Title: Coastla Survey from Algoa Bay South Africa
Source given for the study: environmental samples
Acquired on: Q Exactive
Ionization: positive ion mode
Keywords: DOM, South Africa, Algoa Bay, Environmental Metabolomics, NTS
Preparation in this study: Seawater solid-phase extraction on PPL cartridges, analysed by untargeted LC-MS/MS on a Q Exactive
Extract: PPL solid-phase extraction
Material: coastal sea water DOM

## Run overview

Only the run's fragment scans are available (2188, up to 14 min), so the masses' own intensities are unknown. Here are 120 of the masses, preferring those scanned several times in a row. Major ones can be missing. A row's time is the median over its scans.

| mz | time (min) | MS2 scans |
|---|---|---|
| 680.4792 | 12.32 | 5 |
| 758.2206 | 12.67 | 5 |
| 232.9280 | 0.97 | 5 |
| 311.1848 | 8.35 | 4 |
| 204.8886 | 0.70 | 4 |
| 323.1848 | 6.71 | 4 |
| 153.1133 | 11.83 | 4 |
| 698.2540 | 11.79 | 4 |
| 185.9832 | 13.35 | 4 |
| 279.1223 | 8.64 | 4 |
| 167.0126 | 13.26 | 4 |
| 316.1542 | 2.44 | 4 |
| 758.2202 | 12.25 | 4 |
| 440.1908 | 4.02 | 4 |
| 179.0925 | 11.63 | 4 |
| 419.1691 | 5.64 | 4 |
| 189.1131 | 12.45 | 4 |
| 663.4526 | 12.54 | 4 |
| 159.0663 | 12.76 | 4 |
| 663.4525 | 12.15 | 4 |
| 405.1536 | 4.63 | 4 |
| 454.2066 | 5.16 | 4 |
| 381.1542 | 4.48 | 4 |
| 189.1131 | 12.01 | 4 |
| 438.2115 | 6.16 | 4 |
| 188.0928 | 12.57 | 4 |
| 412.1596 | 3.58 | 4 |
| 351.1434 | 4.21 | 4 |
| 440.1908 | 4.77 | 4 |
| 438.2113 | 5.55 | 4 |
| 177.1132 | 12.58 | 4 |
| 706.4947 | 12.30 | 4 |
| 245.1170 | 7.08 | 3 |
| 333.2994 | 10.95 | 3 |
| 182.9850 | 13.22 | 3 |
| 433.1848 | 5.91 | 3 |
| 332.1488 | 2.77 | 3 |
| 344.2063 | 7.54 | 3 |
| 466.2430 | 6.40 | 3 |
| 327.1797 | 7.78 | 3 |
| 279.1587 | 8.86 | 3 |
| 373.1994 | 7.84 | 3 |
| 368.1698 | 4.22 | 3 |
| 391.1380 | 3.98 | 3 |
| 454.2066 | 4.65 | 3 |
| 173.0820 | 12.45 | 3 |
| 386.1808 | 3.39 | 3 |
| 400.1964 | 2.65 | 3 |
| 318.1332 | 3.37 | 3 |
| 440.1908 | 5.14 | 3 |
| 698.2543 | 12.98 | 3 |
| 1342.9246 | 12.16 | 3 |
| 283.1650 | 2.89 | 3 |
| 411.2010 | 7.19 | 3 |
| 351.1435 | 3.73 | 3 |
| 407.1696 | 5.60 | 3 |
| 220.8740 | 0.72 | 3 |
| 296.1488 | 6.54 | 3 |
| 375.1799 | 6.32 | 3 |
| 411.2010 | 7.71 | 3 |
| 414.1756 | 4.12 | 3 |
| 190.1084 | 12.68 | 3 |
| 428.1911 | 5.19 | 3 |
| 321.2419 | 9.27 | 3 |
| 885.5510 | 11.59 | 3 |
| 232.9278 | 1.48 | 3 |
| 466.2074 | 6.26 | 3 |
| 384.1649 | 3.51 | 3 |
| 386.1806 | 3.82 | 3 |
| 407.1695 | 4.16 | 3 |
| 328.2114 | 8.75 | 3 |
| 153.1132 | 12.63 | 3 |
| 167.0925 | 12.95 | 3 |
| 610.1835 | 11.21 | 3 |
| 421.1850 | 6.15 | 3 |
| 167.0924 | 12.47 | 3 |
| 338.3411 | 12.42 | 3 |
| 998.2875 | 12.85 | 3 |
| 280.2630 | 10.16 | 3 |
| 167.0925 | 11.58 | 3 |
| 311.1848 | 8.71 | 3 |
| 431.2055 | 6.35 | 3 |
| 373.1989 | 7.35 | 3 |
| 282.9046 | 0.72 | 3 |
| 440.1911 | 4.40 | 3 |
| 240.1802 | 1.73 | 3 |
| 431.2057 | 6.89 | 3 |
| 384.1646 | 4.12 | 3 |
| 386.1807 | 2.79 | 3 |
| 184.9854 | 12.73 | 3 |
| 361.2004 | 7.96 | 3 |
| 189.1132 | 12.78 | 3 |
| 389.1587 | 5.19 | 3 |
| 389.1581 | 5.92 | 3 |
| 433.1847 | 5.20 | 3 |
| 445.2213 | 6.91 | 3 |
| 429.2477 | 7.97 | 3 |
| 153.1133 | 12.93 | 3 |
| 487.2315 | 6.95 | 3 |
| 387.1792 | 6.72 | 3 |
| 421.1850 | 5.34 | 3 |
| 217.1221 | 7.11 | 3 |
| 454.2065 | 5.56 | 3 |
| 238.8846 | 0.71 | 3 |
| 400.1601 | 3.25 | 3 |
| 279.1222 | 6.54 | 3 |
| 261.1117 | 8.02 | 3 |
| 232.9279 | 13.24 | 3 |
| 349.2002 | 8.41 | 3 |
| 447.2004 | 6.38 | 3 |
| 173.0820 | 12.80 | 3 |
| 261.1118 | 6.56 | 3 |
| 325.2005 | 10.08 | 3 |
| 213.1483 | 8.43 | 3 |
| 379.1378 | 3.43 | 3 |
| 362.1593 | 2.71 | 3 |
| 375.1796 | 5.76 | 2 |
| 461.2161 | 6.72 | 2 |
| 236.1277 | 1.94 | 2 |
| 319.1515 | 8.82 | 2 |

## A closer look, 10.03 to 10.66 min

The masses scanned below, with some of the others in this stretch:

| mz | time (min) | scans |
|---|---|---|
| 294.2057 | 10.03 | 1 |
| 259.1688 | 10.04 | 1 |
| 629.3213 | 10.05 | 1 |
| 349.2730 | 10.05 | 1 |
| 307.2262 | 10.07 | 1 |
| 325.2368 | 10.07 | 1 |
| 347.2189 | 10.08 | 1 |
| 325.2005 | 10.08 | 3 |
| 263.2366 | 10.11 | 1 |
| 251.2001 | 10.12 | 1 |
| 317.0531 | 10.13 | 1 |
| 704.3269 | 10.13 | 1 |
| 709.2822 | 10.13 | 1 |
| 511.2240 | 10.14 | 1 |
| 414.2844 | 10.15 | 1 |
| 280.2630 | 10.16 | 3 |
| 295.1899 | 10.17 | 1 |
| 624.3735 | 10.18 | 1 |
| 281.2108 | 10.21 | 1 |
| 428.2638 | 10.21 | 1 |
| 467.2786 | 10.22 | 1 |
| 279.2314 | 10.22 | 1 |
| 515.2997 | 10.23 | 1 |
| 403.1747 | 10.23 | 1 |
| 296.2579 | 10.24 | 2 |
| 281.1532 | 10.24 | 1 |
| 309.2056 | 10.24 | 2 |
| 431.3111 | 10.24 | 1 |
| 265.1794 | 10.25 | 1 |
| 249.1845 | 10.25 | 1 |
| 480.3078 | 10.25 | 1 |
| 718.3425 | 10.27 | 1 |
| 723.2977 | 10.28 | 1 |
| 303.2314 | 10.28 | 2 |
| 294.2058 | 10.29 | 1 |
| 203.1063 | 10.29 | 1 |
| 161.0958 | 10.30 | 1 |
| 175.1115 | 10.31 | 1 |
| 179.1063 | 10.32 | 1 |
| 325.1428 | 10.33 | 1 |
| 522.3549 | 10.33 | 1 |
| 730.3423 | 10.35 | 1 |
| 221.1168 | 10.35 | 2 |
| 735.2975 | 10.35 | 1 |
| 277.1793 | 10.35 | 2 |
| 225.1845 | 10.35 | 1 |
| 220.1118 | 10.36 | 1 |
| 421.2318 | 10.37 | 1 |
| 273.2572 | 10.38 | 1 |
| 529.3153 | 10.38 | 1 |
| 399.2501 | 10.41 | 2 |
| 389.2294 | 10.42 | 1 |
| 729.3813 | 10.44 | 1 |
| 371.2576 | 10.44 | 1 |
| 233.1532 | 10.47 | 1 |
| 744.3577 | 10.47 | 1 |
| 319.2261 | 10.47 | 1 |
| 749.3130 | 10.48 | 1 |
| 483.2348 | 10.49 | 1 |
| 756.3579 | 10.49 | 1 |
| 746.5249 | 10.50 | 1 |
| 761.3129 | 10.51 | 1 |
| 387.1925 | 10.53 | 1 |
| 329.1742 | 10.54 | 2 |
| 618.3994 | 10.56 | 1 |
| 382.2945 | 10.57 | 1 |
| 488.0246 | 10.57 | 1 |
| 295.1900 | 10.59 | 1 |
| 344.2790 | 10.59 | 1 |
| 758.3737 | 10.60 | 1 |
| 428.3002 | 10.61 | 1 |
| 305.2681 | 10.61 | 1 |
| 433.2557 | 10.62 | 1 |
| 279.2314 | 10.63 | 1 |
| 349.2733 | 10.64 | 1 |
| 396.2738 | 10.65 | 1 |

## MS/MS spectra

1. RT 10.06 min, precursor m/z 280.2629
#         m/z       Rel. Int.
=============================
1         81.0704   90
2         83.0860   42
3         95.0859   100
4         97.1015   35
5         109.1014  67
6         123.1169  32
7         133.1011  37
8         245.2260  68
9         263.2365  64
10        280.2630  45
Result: Composition C18H34NO+; not identified further. Estimated probability 0.99.
Fragment ions: m/z 81.0704 C6H9+ (loss of C12H25NO); m/z 83.0860 C6H11+ (loss of C12H23NO); m/z 95.0859 C7H11+ (loss of C11H23NO); m/z 97.1015 C7H13+ (loss of C11H21NO); m/z 109.1014 C8H13+ (loss of C10H21NO); m/z 123.1169 C9H15+ (loss of C9H19NO); m/z 245.2260 C18H29+ (loss of H2O + NH3); m/z 263.2365 C18H31O+ (loss of NH3); m/z 280.2630 C18H34NO+ precursor

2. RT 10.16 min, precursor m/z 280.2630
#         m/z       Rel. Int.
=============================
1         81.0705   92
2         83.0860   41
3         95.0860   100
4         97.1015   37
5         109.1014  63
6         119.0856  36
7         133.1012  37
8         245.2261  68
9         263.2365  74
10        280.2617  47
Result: Composition C18H34NO+; not identified further. Estimated probability 0.99.
Fragment ions: m/z 81.0705 C6H9+ (loss of C12H25NO); m/z 83.0860 C6H11+ (loss of C12H23NO); m/z 95.0860 C7H11+ (loss of C11H23NO); m/z 97.1015 C7H13+ (loss of C11H21NO); m/z 109.1014 C8H13+ (loss of C10H21NO); m/z 119.0856 C9H11+; m/z 245.2261 C18H29+ (loss of H2O + NH3); m/z 263.2365 C18H31O+ (loss of NH3); m/z 280.2617 C18H34NO+ precursor

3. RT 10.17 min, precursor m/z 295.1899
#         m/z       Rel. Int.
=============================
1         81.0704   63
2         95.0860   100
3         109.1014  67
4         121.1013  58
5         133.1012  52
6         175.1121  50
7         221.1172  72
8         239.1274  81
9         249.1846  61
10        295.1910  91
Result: Composition C17H27O4+; not identified further. Estimated probability 0.99.
Fragment ions: m/z 81.0704 C6H9+; m/z 95.0860 C7H11+; m/z 109.1014 C8H13+ (loss of C9H14O4); m/z 121.1013 C9H13+ (loss of C8H14O4); m/z 175.1121 C12H15O+ (loss of C5H12O3); m/z 221.1172 C13H17O3+ (loss of C4H10O); m/z 239.1274 C13H19O4+ (loss of C4H8); m/z 249.1846 C16H25O2+ (loss of CH2O2); m/z 295.1910 C17H27O4+ precursor

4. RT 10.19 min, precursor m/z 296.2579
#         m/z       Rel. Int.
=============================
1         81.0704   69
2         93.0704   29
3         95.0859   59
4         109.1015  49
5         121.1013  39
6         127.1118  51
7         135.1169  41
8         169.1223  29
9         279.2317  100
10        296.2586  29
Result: Composition C18H34NO2+; not identified further. Estimated probability 1.00. Likely class: Fatty Acyls.
Fragment ions: m/z 81.0704 C6H9+; m/z 93.0704 C7H9+; m/z 95.0859 C7H11+; m/z 109.1015 C8H13+ (loss of C10H21NO2); m/z 121.1013 C9H13+ (loss of C9H21NO2); m/z 127.1118 C8H15O+ (loss of C10H19NO); m/z 135.1169 C10H15+ (loss of C8H19NO2); m/z 169.1223 C10H17O2+ (loss of C8H17N); m/z 279.2317 C18H31O2+ (loss of NH3); m/z 296.2586 C18H34NO2+ precursor

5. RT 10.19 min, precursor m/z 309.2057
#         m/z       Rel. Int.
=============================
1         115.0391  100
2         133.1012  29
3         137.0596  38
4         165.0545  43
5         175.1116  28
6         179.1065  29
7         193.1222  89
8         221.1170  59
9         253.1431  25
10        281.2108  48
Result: Composition C18H29O4+; not identified further. Estimated probability 1.00.
Fragment ions: m/z 115.0391 C5H7O3+ (loss of C13H22O); m/z 137.0596 C8H9O2+ (loss of C10H20O2); m/z 165.0545 C9H9O3+ (loss of C9H20O); m/z 175.1116 C12H15O+ (loss of C6H14O3); m/z 179.1065 C11H15O2+ (loss of C7H14O2); m/z 193.1222 C12H17O2+ (loss of C6H12O2); m/z 221.1170 C13H17O3+ (loss of C5H12O); m/z 253.1431 C14H21O4+ (loss of C4H8); m/z 281.2108 C17H29O3+ (loss of CO)

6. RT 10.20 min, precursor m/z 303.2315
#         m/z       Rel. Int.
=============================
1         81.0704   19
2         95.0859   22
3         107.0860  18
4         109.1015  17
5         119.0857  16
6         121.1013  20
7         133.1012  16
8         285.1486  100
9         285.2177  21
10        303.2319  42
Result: Composition C20H31O2+; not identified further. Estimated probability 1.00.
Fragment ions: m/z 81.0704 C6H9+; m/z 95.0859 C7H11+; m/z 107.0860 C8H11+ (loss of C12H20O2); m/z 109.1015 C8H13+ (loss of C12H18O2); m/z 119.0857 C9H11+ (loss of C11H20O2); m/z 121.1013 C9H13+ (loss of C11H18O2); m/z 303.2319 C20H31O2+ precursor

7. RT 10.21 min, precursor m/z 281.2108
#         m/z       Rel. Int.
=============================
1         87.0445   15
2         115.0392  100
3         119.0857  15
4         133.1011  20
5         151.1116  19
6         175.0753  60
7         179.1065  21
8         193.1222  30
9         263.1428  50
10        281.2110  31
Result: Composition C17H29O3+; not identified further. Estimated probability 0.96.
Fragment ions: m/z 87.0445 C4H7O2+ (loss of C13H22O); m/z 115.0392 C5H7O3+ (loss of C12H22); m/z 119.0857 C9H11+ (loss of C8H18O3); m/z 151.1116 C10H15O+ (loss of C7H14O2); m/z 179.1065 C11H15O2+ (loss of C6H14O); m/z 193.1222 C12H17O2+ (loss of C5H12O); m/z 281.2110 C17H29O3+ precursor

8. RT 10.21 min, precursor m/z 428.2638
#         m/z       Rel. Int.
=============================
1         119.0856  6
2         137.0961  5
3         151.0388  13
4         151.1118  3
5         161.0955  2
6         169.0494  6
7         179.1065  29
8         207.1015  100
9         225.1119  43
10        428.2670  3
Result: Likely formula C22H34O7 ([M+NH4]+, ion C22H38NO7+). Estimated probability 0.95.
Fragment ions: m/z 119.0856 C9H11+; m/z 137.0961 C9H13O+; m/z 151.0388 C8H7O3+; m/z 169.0494 C8H9O4+; m/z 179.1065 C11H15O2+; m/z 207.1015 C12H15O3+; m/z 225.1119 C12H17O4+; m/z 428.2670 C22H38NO7+ precursor

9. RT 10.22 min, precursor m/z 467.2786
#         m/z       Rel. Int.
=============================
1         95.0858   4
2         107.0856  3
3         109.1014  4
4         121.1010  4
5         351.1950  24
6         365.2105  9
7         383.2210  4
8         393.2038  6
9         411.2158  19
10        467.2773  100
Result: Composition C29H39O5+; not identified further. Estimated probability 0.90.
Fragment ions: m/z 95.0858 C7H11+; m/z 107.0856 C8H11+; m/z 109.1014 C8H13+; m/z 121.1010 C9H13+; m/z 351.1950 C23H27O3+ (loss of C6H12O2); m/z 467.2773 C29H39O5+ precursor

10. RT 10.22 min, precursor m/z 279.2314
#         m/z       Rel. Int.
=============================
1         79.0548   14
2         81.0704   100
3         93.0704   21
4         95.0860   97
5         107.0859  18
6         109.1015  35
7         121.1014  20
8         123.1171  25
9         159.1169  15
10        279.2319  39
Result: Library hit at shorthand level: FA 18:3 | C18H30O2 | [M+H]+. Double-bond position and branching are not determined. Compound class: fatty acid.
Fragment ions: m/z 79.0548 C6H7+; m/z 81.0704 C6H9+ (loss of C12H22O2); m/z 93.0704 C7H9+ (loss of C11H22O2); m/z 95.0860 C7H11+ (loss of C11H20O2); m/z 107.0859 C8H11+ (loss of C10H20O2); m/z 109.1015 C8H13+ (loss of C10H18O2); m/z 121.1014 C9H13+ (loss of C9H18O2); m/z 123.1171 C9H15+ (loss of C9H16O2); m/z 279.2319 C18H31O2+ precursor

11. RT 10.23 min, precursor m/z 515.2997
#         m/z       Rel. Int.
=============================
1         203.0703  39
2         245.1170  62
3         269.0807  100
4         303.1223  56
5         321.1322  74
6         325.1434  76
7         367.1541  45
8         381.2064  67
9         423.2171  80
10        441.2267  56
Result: Best ion formula, uncertain: C30H43O7+. Estimated probability 0.74.
Fragment ions: m/z 203.0703 C12H11O3+; m/z 245.1170 C15H17O3+; m/z 269.0807 C16H13O4+; m/z 303.1223 C17H19O5+; m/z 325.1434 C20H21O4+ (loss of C10H22O3); m/z 381.2064 C24H29O4+ (loss of C6H14O3); m/z 441.2267 C26H33O6+ (loss of C4H10O)

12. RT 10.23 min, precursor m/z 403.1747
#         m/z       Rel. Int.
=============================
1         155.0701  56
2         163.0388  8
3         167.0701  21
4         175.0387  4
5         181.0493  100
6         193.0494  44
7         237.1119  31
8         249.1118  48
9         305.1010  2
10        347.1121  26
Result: Level 3: C22H26O7 | [M+H]+ | Arzanol or isomer | O=c1oc(CC)c(C)c(O)c1Cc1c(O)c(CC=C(C)C)c(O)c(C(C)=O)c1O. Class: Organooxygen compounds.
Fragment ions: m/z 155.0701 C8H11O3+; m/z 167.0701 C9H11O3+; m/z 181.0493 C9H9O4+; m/z 193.0494 C10H9O4+; m/z 237.1119 C13H17O4+ (loss of C9H10O3); m/z 249.1118 C14H17O4+ (loss of C8H10O3); m/z 347.1121 C18H19O7+ (loss of C4H8)

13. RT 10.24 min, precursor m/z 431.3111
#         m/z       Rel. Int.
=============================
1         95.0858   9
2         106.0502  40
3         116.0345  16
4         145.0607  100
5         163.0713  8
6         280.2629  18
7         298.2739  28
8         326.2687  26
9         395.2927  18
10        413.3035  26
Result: Likely formula C22H42N2O6 ([M+H]+, ion C22H43N2O6+). Estimated probability 0.98. Likely class: Carboxylic acids and derivatives.
Fragment ions: m/z 95.0858 C7H11+; m/z 106.0502 C3H8NO3+; m/z 116.0345 C4H6NO3+; m/z 145.0607 C5H9N2O3+; m/z 163.0713 C5H11N2O4+; m/z 280.2629 C18H34NO+ (loss of C4H9NO5); m/z 298.2739 C18H36NO2+ (loss of C4H7NO4); m/z 326.2687 C19H36NO3+ (loss of C3H7NO3)

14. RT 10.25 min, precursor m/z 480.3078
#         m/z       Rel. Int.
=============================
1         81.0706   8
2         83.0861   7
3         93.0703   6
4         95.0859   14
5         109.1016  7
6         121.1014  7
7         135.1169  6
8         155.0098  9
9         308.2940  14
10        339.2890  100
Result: Fragments are those of a lysophosphatidylethanolamine. Mass fits LPE 18:1, C23H46NO7P, as [M+H]+.
Fragment ions: m/z 81.0706 C6H9+; m/z 83.0861 C6H11+; m/z 93.0703 C7H9+; m/z 95.0859 C7H11+; m/z 109.1016 C8H13+; m/z 121.1014 C9H13+; m/z 135.1169 C10H15+; m/z 155.0098 C3H8O5P+; m/z 339.2890 C21H39O3+ (loss of C2H8NO4P)

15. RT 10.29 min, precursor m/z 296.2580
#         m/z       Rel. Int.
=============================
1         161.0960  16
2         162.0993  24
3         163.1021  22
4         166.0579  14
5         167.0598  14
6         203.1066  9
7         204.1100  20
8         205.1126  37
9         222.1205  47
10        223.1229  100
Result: Comes out with scan 10, and the two masses fit one molecule, C18H30O2, as [M+H]+ there and [M+NH4]+ here. That would make the ion C18H34NO2+.

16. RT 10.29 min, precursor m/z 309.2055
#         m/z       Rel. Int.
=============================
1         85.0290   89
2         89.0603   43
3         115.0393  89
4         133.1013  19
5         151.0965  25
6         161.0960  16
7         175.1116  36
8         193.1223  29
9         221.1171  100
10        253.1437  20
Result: Composition C18H29O4+; not identified further. Estimated probability 0.99.
Fragment ions: m/z 85.0290 C4H5O2+; m/z 115.0393 C5H7O3+ (loss of C13H22O); m/z 151.0965 C6H15O4+ (loss of C12H14); m/z 161.0960 C11H13O+ (loss of C7H16O3); m/z 175.1116 C12H15O+ (loss of C6H14O3); m/z 193.1223 C12H17O2+ (loss of C6H12O2); m/z 221.1171 C13H17O3+ (loss of C5H12O); m/z 253.1437 C14H21O4+ (loss of C4H8)

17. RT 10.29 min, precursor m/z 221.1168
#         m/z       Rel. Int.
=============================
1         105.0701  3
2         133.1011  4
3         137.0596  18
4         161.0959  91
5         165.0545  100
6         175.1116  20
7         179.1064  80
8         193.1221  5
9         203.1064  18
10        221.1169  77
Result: Composition C13H17O3+; not identified further. Estimated probability 1.00.
Fragment ions: m/z 137.0596 C8H9O2+ (loss of C5H8O); m/z 161.0959 C11H13O+ (loss of C2H4O2); m/z 165.0545 C9H9O3+ (loss of C4H8); m/z 175.1116 C12H15O+ (loss of CH2O2); m/z 179.1064 C11H15O2+ (loss of C2H2O); m/z 193.1221 C12H17O2+ (loss of CO); m/z 203.1064 C13H15O2+ (loss of H2O); m/z 221.1169 C13H17O3+ precursor

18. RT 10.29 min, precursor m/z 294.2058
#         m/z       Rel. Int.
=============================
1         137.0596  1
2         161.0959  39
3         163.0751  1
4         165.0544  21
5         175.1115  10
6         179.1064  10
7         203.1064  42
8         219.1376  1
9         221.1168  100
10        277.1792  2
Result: Composition C17H28NO3+; not identified further. Estimated probability 1.00. Likely class: Benzene and substituted derivatives.
Fragment ions: m/z 161.0959 C11H13O+ (loss of C6H15NO2); m/z 165.0544 C9H9O3+ (loss of C8H19N); m/z 175.1115 C12H15O+ (loss of C5H13NO2); m/z 179.1064 C11H15O2+ (loss of C6H13NO); m/z 221.1168 C13H17O3+ (loss of C4H11N)

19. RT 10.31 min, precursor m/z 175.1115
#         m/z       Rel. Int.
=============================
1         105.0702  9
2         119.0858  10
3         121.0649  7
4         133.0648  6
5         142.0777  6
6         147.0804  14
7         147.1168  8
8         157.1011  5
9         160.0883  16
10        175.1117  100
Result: Composition C12H15O+; not identified further. Estimated probability 1.00.
Fragment ions: m/z 105.0702 C8H9+ (loss of C4H6O); m/z 119.0858 C9H11+ (loss of C3H4O); m/z 121.0649 C8H9O+ (loss of C4H6); m/z 133.0648 C9H9O+ (loss of C3H6); m/z 142.0777 C11H10+•; m/z 147.0804 C10H11O+ (loss of C2H4); m/z 147.1168 C11H15+ (loss of CO); m/z 157.1011 C12H13+ (loss of H2O); m/z 160.0883 C11H12O+•; m/z 175.1117 C12H15O+ precursor

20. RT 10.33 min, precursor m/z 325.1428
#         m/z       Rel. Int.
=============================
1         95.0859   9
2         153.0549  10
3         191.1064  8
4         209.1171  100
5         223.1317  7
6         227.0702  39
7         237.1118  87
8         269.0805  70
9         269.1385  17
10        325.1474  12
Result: Best ion formula, uncertain: C20H21O4+. Estimated probability 0.82.
Fragment ions: m/z 95.0859 C7H11+; m/z 153.0549 C8H9O3+ (loss of C12H12O); m/z 191.1064 C12H15O2+ (loss of C8H6O2); m/z 209.1171 C12H17O3+ (loss of C8H4O); m/z 227.0702 C14H11O3+ (loss of C6H10O); m/z 237.1118 C13H17O4+ (loss of C7H4); m/z 269.0805 C16H13O4+ (loss of C4H8); m/z 325.1474 C20H21O4+ precursor

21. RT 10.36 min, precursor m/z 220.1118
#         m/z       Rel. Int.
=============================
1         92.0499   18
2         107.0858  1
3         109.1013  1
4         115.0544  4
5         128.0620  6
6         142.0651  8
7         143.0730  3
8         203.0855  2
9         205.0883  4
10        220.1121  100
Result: [M+H]+ of C16H13N; best candidate, uncertain: N-Phenyl-1-naphthylamine, c1ccc(Nc2cccc3ccccc23)cc1. Estimated probability 0.52. Likely class: Naphthalenes.
Candidates for C16H13N [M+H]+, with the chance of each: N-Phenyl-1-naphthylamine, c1ccc(Nc2cccc3ccccc23)cc1: 0.52; N-phenyl-3H-naphthalen-2-imine, C1=c2ccccc2=CC(=Nc2ccccc2)C1: 0.22; none of these: 0.26
Fragment ions: m/z 92.0499 C6H6N+ (loss of C10H8); m/z 115.0544 C9H7+ (loss of C7H7N); m/z 128.0620 C10H8+•; m/z 142.0651 C10H8N+ (loss of C6H6); m/z 143.0730 C10H9N+•; m/z 203.0855 C16H11+ (loss of NH3); m/z 205.0883 C15H11N+•; m/z 220.1121 C16H14N+ precursor

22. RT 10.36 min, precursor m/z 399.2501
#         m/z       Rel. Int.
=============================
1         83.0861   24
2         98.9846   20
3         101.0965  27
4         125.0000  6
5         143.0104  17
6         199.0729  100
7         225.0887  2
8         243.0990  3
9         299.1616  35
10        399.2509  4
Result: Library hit: Tri(butoxyethyl)phosphate; C18H39O7P; [M+H]+; CCCCOCCOP(=O)(OCCOCCCC)OCCOCCCC. Stereochemistry is not determined.
Fragment ions: m/z 83.0861 C6H11+; m/z 98.9846 H4O4P+; m/z 101.0965 C6H13O+; m/z 125.0000 C2H6O4P+; m/z 143.0104 C2H8O5P+; m/z 199.0729 C6H16O5P+; m/z 225.0887 C8H18O5P+ (loss of C10H22O2); m/z 243.0990 C8H20O6P+ (loss of C10H20O); m/z 299.1616 C12H28O6P+ (loss of C6H12O); m/z 399.2509 C18H40O7P+ precursor

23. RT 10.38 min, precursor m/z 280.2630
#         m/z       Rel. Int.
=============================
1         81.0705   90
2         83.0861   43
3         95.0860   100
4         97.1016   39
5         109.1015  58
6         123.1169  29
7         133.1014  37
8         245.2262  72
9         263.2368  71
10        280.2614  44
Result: Composition C18H34NO+; not identified further. Estimated probability 0.99. Likely class: Fatty Acyls.
Fragment ions: m/z 81.0705 C6H9+ (loss of C12H25NO); m/z 83.0861 C6H11+ (loss of C12H23NO); m/z 95.0860 C7H11+ (loss of C11H23NO); m/z 97.1016 C7H13+ (loss of C11H21NO); m/z 109.1015 C8H13+ (loss of C10H21NO); m/z 123.1169 C9H15+ (loss of C9H19NO); m/z 245.2262 C18H29+ (loss of H2O + NH3); m/z 263.2368 C18H31O+ (loss of NH3); m/z 280.2614 C18H34NO+ precursor

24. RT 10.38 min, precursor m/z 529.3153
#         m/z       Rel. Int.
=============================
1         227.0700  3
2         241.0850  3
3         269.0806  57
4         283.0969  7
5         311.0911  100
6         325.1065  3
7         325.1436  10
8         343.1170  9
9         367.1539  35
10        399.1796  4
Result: Best ion formula, uncertain: C31H45O7+. Much of the strong signal is not assigned to this ion.

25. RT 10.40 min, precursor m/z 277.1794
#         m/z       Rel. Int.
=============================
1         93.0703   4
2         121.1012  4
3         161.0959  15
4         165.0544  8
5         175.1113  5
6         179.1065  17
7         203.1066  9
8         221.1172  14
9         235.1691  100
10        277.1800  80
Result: Composition C17H25O3+; not identified further. Estimated probability 1.00.
Fragment ions: m/z 93.0703 C7H9+ (loss of C10H16O3); m/z 121.1012 C9H13+ (loss of C8H12O3); m/z 161.0959 C11H13O+ (loss of C6H12O2); m/z 165.0544 C9H9O3+ (loss of C8H16); m/z 175.1113 C12H15O+ (loss of C5H10O2); m/z 179.1065 C11H15O2+ (loss of C6H10O); m/z 203.1066 C13H15O2+ (loss of C4H10O); m/z 221.1172 C13H17O3+ (loss of C4H8); m/z 235.1691 C15H23O2+ (loss of C2H2O); m/z 277.1800 C17H25O3+ precursor

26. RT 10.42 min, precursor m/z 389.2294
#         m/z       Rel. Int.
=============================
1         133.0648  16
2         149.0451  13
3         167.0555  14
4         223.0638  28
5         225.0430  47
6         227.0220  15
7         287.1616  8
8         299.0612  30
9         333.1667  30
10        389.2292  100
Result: Likely formula C21H34O5 ([M+Na]+, ion C21H34NaO5+).

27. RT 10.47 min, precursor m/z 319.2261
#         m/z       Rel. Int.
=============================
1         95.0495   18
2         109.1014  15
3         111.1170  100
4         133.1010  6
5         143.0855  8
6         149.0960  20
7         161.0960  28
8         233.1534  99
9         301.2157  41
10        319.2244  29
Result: Composition C20H31O3+; not identified further. Estimated probability 0.99.
Fragment ions: m/z 95.0495 C6H7O+; m/z 109.1014 C8H13+; m/z 111.1170 C8H15+; m/z 143.0855 C11H11+ (loss of C9H20O3); m/z 149.0960 C10H13O+ (loss of C10H18O2); m/z 161.0960 C11H13O+ (loss of C9H18O2); m/z 233.1534 C15H21O2+ (loss of C5H10O); m/z 301.2157 C20H29O2+ (loss of H2O); m/z 319.2244 C20H31O3+ precursor

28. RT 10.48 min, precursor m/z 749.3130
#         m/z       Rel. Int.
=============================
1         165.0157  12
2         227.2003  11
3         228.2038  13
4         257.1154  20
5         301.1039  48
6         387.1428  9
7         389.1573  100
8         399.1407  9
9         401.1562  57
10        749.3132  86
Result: Not annotated.

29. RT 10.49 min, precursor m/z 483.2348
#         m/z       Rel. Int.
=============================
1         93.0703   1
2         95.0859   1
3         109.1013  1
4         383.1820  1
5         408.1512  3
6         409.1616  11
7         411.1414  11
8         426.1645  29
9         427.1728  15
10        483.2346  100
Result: Likely formula C26H36O7 ([M+Na]+, ion C26H36NaO7+). Estimated probability 0.83.
Fragment ions: m/z 93.0703 C7H9+; m/z 95.0859 C7H11+; m/z 109.1013 C8H13+; m/z 409.1616 C22H26NaO6+ (loss of C4H10O); m/z 411.1414 C21H24NaO7+ (loss of C5H12); m/z 426.1645 C22H27NaO7+•; m/z 427.1728 C22H28NaO7+ (loss of C4H8); m/z 483.2346 C26H36NaO7+ precursor

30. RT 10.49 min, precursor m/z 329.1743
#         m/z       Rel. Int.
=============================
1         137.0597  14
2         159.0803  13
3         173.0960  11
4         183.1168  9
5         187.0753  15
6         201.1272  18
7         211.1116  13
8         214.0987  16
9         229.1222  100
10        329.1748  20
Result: Composition C20H25O4+; not identified further. Estimated probability 1.00. Likely class: Prenol lipids.
Fragment ions: m/z 137.0597 C8H9O2+ (loss of C12H16O2); m/z 159.0803 C11H11O+ (loss of C9H14O3); m/z 173.0960 C12H13O+ (loss of C8H12O3); m/z 183.1168 C14H15+ (loss of C6H10O4); m/z 187.0753 C12H11O2+ (loss of C8H14O2); m/z 201.1272 C14H17O+ (loss of C6H8O3); m/z 211.1116 C15H15O+ (loss of C5H10O3); m/z 214.0987 C14H14O2+•; m/z 229.1222 C15H17O2+ (loss of C5H8O2); m/z 329.1748 C20H25O4+ precursor

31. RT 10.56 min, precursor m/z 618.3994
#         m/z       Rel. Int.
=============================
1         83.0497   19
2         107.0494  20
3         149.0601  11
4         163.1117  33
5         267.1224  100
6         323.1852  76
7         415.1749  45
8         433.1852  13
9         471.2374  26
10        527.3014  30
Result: Likely formula C35H52O8 ([M+NH4]+, ion C35H56NO8+). Estimated probability 0.82.
Candidates for C35H52O8 [M+NH4]+, with the chance of each: CC(C)(C)c1cc(CCC(=O)OCC(CO)(CO)COC(=O)CCc2cc(C(C)(C)C)c(O)c(C(C)(C)C)c2)ccc1O (in silico): 0.16; none of these: 0.84
Fragment ions: m/z 83.0497 C5H7O+; m/z 107.0494 C7H7O+; m/z 149.0601 C9H9O2+; m/z 163.1117 C11H15O+; m/z 267.1224 C14H19O5+; m/z 323.1852 C18H27O5+; m/z 433.1852 C23H29O8+ (loss of C12H27N)

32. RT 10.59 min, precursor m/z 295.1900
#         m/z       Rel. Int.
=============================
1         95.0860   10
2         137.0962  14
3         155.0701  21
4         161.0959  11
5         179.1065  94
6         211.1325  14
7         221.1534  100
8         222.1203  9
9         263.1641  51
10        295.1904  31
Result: Likely formula C17H26O4 ([M+H]+, ion C17H27O4+). Estimated probability 0.75.
Fragment ions: m/z 95.0860 C7H11+; m/z 137.0962 C9H13O+ (loss of C8H14O3); m/z 155.0701 C8H11O3+ (loss of C9H16O); m/z 161.0959 C11H13O+ (loss of C6H14O3); m/z 179.1065 C11H15O2+ (loss of C6H12O2); m/z 211.1325 C12H19O3+ (loss of C5H8O); m/z 221.1534 C14H21O2+ (loss of C3H6O2); m/z 263.1641 C16H23O3+ (loss of CH4O); m/z 295.1904 C17H27O4+ precursor

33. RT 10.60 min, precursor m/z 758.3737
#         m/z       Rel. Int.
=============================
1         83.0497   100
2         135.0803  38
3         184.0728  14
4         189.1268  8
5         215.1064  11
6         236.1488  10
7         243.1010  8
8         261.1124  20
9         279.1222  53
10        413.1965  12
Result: Likely formula C40H52O13 ([M+NH4]+, ion C40H56NO13+). Estimated probability 0.72.
Fragment ions: m/z 83.0497 C5H7O+; m/z 189.1268 C13H17O+; m/z 215.1064 C14H15O2+; m/z 236.1488 C10H22NO5+; m/z 243.1010 C15H15O3+; m/z 261.1124 C15H17O4+; m/z 279.1222 C15H19O5+; m/z 413.1965 C24H29O6+

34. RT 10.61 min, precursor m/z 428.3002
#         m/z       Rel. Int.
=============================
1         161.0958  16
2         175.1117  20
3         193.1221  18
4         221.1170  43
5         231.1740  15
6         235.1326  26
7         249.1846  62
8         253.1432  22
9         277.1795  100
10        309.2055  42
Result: Likely formula C23H38O6 ([M+NH4]+, ion C23H42NO6+). Estimated probability 0.78.
Fragment ions: m/z 161.0958 C11H13O+; m/z 175.1117 C12H15O+; m/z 193.1221 C12H17O2+; m/z 221.1170 C13H17O3+; m/z 231.1740 C16H23O+; m/z 235.1326 C14H19O3+; m/z 249.1846 C16H25O2+ (loss of C7H17NO4); m/z 253.1432 C14H21O4+ (loss of C9H21NO2)

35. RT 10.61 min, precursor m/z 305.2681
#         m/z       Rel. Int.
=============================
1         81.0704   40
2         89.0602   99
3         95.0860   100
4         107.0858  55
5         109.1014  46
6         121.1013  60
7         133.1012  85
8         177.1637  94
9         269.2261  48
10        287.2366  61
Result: Likely formula C17H36O4 ([M+H]+, ion C17H37O4+). Estimated probability 0.91. Likely class: Organooxygen compounds. This scan alone may not settle the call.
Fragment ions: m/z 81.0704 C6H9+; m/z 95.0860 C7H11+; m/z 107.0858 C8H11+; m/z 109.1014 C8H13+; m/z 121.1013 C9H13+

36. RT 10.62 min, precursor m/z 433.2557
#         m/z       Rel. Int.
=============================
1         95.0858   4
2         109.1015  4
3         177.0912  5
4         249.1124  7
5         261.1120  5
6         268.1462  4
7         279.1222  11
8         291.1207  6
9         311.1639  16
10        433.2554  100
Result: Elutes with scan 34, and together they fit one molecule, C23H38O6, as [M+NH4]+ there and [M+Na]+ here. The ion is then C23H38NaO6+.
Fragment ions: m/z 95.0858 C7H11+; m/z 109.1015 C8H13+; m/z 177.0912 C11H13O2+; m/z 249.1124 C14H17O4+; m/z 279.1222 C15H19O5+; m/z 291.1207 C14H20NaO5+ (loss of C9H18O); m/z 433.2554 C23H38NaO6+ precursor

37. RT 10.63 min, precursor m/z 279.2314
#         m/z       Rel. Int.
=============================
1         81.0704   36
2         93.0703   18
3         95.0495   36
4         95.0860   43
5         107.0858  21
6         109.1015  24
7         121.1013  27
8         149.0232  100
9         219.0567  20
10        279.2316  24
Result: Composition C18H31O2+; not identified further. Estimated probability 0.99.
Fragment ions: m/z 81.0704 C6H9+ (loss of C12H22O2); m/z 93.0703 C7H9+ (loss of C11H22O2); m/z 95.0495 C6H7O+ (loss of C12H24O); m/z 95.0860 C7H11+ (loss of C11H20O2); m/z 107.0858 C8H11+ (loss of C10H20O2); m/z 109.1015 C8H13+ (loss of C10H18O2); m/z 121.1013 C9H13+ (loss of C9H18O2); m/z 279.2316 C18H31O2+ precursor

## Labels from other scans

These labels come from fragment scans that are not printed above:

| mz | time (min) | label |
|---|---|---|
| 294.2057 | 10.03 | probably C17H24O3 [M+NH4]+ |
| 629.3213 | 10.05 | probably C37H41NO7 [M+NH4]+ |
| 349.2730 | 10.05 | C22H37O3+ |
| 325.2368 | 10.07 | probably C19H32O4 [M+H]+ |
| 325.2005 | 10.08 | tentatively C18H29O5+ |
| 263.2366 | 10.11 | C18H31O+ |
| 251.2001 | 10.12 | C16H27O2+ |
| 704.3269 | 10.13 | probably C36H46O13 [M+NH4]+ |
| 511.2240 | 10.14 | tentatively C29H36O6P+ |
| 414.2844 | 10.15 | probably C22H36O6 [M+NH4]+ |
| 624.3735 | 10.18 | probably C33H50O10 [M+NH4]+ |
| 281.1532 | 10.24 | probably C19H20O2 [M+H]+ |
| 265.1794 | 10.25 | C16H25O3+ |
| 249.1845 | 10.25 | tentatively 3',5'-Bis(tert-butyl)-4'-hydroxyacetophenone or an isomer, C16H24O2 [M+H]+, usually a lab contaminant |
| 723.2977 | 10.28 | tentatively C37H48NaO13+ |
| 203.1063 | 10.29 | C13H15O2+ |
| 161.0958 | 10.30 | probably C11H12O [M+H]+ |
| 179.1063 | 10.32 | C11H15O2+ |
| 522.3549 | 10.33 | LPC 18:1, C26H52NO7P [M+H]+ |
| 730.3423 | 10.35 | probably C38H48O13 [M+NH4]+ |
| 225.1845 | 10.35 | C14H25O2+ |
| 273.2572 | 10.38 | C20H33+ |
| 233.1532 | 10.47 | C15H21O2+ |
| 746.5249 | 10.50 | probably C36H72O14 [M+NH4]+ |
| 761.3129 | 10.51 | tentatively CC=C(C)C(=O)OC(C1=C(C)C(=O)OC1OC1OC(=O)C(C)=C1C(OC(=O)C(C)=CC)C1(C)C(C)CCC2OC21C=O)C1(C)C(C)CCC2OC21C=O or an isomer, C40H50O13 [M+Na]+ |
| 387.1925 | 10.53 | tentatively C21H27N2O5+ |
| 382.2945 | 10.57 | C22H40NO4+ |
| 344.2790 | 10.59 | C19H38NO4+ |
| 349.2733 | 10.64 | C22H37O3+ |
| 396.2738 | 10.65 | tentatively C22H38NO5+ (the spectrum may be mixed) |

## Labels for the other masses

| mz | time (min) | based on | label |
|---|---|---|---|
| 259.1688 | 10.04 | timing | probably [M+H-H2O]+ of the molecule that gives 294.2057 (C17H24O3) |
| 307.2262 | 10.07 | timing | probably [M+H-H2O]+ of the molecule that gives 325.2368 (C19H32O4) |
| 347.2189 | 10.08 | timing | probably [M+Na]+ of the molecule that gives 325.2368 (C19H32O4) |
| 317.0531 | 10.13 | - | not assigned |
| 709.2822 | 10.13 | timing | probably [M+Na]+ of the molecule that gives 704.3269 (C36H46O13) |
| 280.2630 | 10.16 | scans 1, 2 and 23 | C18H34NO+ |
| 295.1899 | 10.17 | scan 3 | C17H27O4+ |
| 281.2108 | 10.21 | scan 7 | C17H29O3+ |
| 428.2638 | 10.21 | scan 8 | probably C22H34O7 [M+NH4]+ |
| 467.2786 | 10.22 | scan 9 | C29H39O5+ |
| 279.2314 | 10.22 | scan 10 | putatively FA 18:3, C18H30O2 [M+H]+ |
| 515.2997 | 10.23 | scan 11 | tentatively C30H43O7+ |
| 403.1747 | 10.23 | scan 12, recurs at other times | tentatively Arzanol or an isomer, C22H26O7 [M+H]+ (perhaps background, or a peak's tail) |
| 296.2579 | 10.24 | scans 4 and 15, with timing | probably [M+NH4]+ of the molecule that gives 279.2314 (putatively FA 18:3) |
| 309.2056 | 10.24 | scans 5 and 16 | C18H29O4+ |
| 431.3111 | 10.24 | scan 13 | probably C22H42N2O6 [M+H]+ |
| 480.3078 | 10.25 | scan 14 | LPE 18:1, C23H46NO7P [M+H]+ |
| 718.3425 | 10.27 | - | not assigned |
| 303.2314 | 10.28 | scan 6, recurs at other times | C20H31O2+ (perhaps background, or a peak's tail) |
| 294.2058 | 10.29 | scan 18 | C17H28NO3+ |
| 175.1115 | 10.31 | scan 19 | C12H15O+ |
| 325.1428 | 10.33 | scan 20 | tentatively C20H21O4+ |
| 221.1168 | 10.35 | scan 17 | C13H17O3+ |
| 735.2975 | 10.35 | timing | probably [M+Na]+ of the molecule that gives 730.3423 (C38H48O13) |
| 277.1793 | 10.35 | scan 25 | C17H25O3+ |
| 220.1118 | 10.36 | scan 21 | tentatively N-Phenyl-1-naphthylamine, C16H13N [M+H]+, usually a lab contaminant |
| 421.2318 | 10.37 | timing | probably [M+Na]+ of the molecule that gives 399.2501 (putatively Tri(butoxyethyl)phosphate), usually a lab contaminant |
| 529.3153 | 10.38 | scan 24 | tentatively C31H45O7+ (the spectrum may be mixed) |
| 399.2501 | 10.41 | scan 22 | putatively Tri(butoxyethyl)phosphate, C18H39O7P [M+H]+, usually a lab contaminant |
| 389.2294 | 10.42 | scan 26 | probably C21H34O5 [M+Na]+ |
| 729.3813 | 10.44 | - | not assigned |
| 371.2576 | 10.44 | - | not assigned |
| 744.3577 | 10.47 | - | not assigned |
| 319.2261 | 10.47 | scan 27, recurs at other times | C20H31O3+ (perhaps background, or a peak's tail) |
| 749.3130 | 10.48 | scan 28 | not assigned |
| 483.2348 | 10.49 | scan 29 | probably C26H36O7 [M+Na]+ |
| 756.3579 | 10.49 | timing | probably [M+NH4]+ of the molecule that gives 761.3129 (C40H50O13) |
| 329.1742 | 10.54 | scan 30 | C20H25O4+ |
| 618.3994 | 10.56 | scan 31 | probably C35H52O8 [M+NH4]+ |
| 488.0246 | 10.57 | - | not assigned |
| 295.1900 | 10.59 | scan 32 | probably C17H26O4 [M+H]+ |
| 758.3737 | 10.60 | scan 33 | probably C40H52O13 [M+NH4]+ |
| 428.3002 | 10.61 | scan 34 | probably C23H38O6 [M+NH4]+ |
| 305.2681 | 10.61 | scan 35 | probably C17H36O4 [M+H]+ |
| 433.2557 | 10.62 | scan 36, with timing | probably [M+Na]+ of the molecule that gives 428.3002 (C23H38O6) |
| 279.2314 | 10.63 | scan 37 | C18H31O2+ |

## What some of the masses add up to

- At 10.03 min, 2 masses probably come from one molecule, C17H24O3: 294.2057 [M+NH4]+ and 259.1688 [M+H-H2O]+.
- At 10.07 min, 3 masses probably come from one molecule, C19H32O4: 325.2368 [M+H]+, 347.2189 [M+Na]+ and 307.2262 [M+H-H2O]+.
- At 10.13 min, 2 masses probably come from one molecule, C36H46O13: 704.3269 [M+NH4]+ and 709.2822 [M+Na]+.
- At 10.22 min, 2 masses probably come from one molecule, putatively FA 18:3 (C18H30O2): 279.2314 [M+H]+ and 296.2579 [M+NH4]+.
- At 10.35 min, 2 masses probably come from one molecule, C38H48O13: 730.3423 [M+NH4]+ and 735.2975 [M+Na]+.
- At 10.41 min, 2 masses probably come from one molecule, putatively Tri(butoxyethyl)phosphate (C18H39O7P), usually a lab contaminant: 399.2501 [M+H]+ and 421.2318 [M+Na]+.
- At 10.51 min, 2 masses probably come from one molecule, tentatively CC=C(C)C(=O)OC(C1=C(C)C(=O)OC1OC1OC(=O)C(C)=C1C(OC(=O)C(C)=CC)C1(C)C(C)CCC2OC21C=O)C1(C)C(C)CCC2OC21C=O or an isomer (C40H50O13): 761.3129 [M+Na]+ and 756.3579 [M+NH4]+.
- At 10.61 min, 2 masses probably come from one molecule, C23H38O6: 428.3002 [M+NH4]+ and 433.2557 [M+Na]+.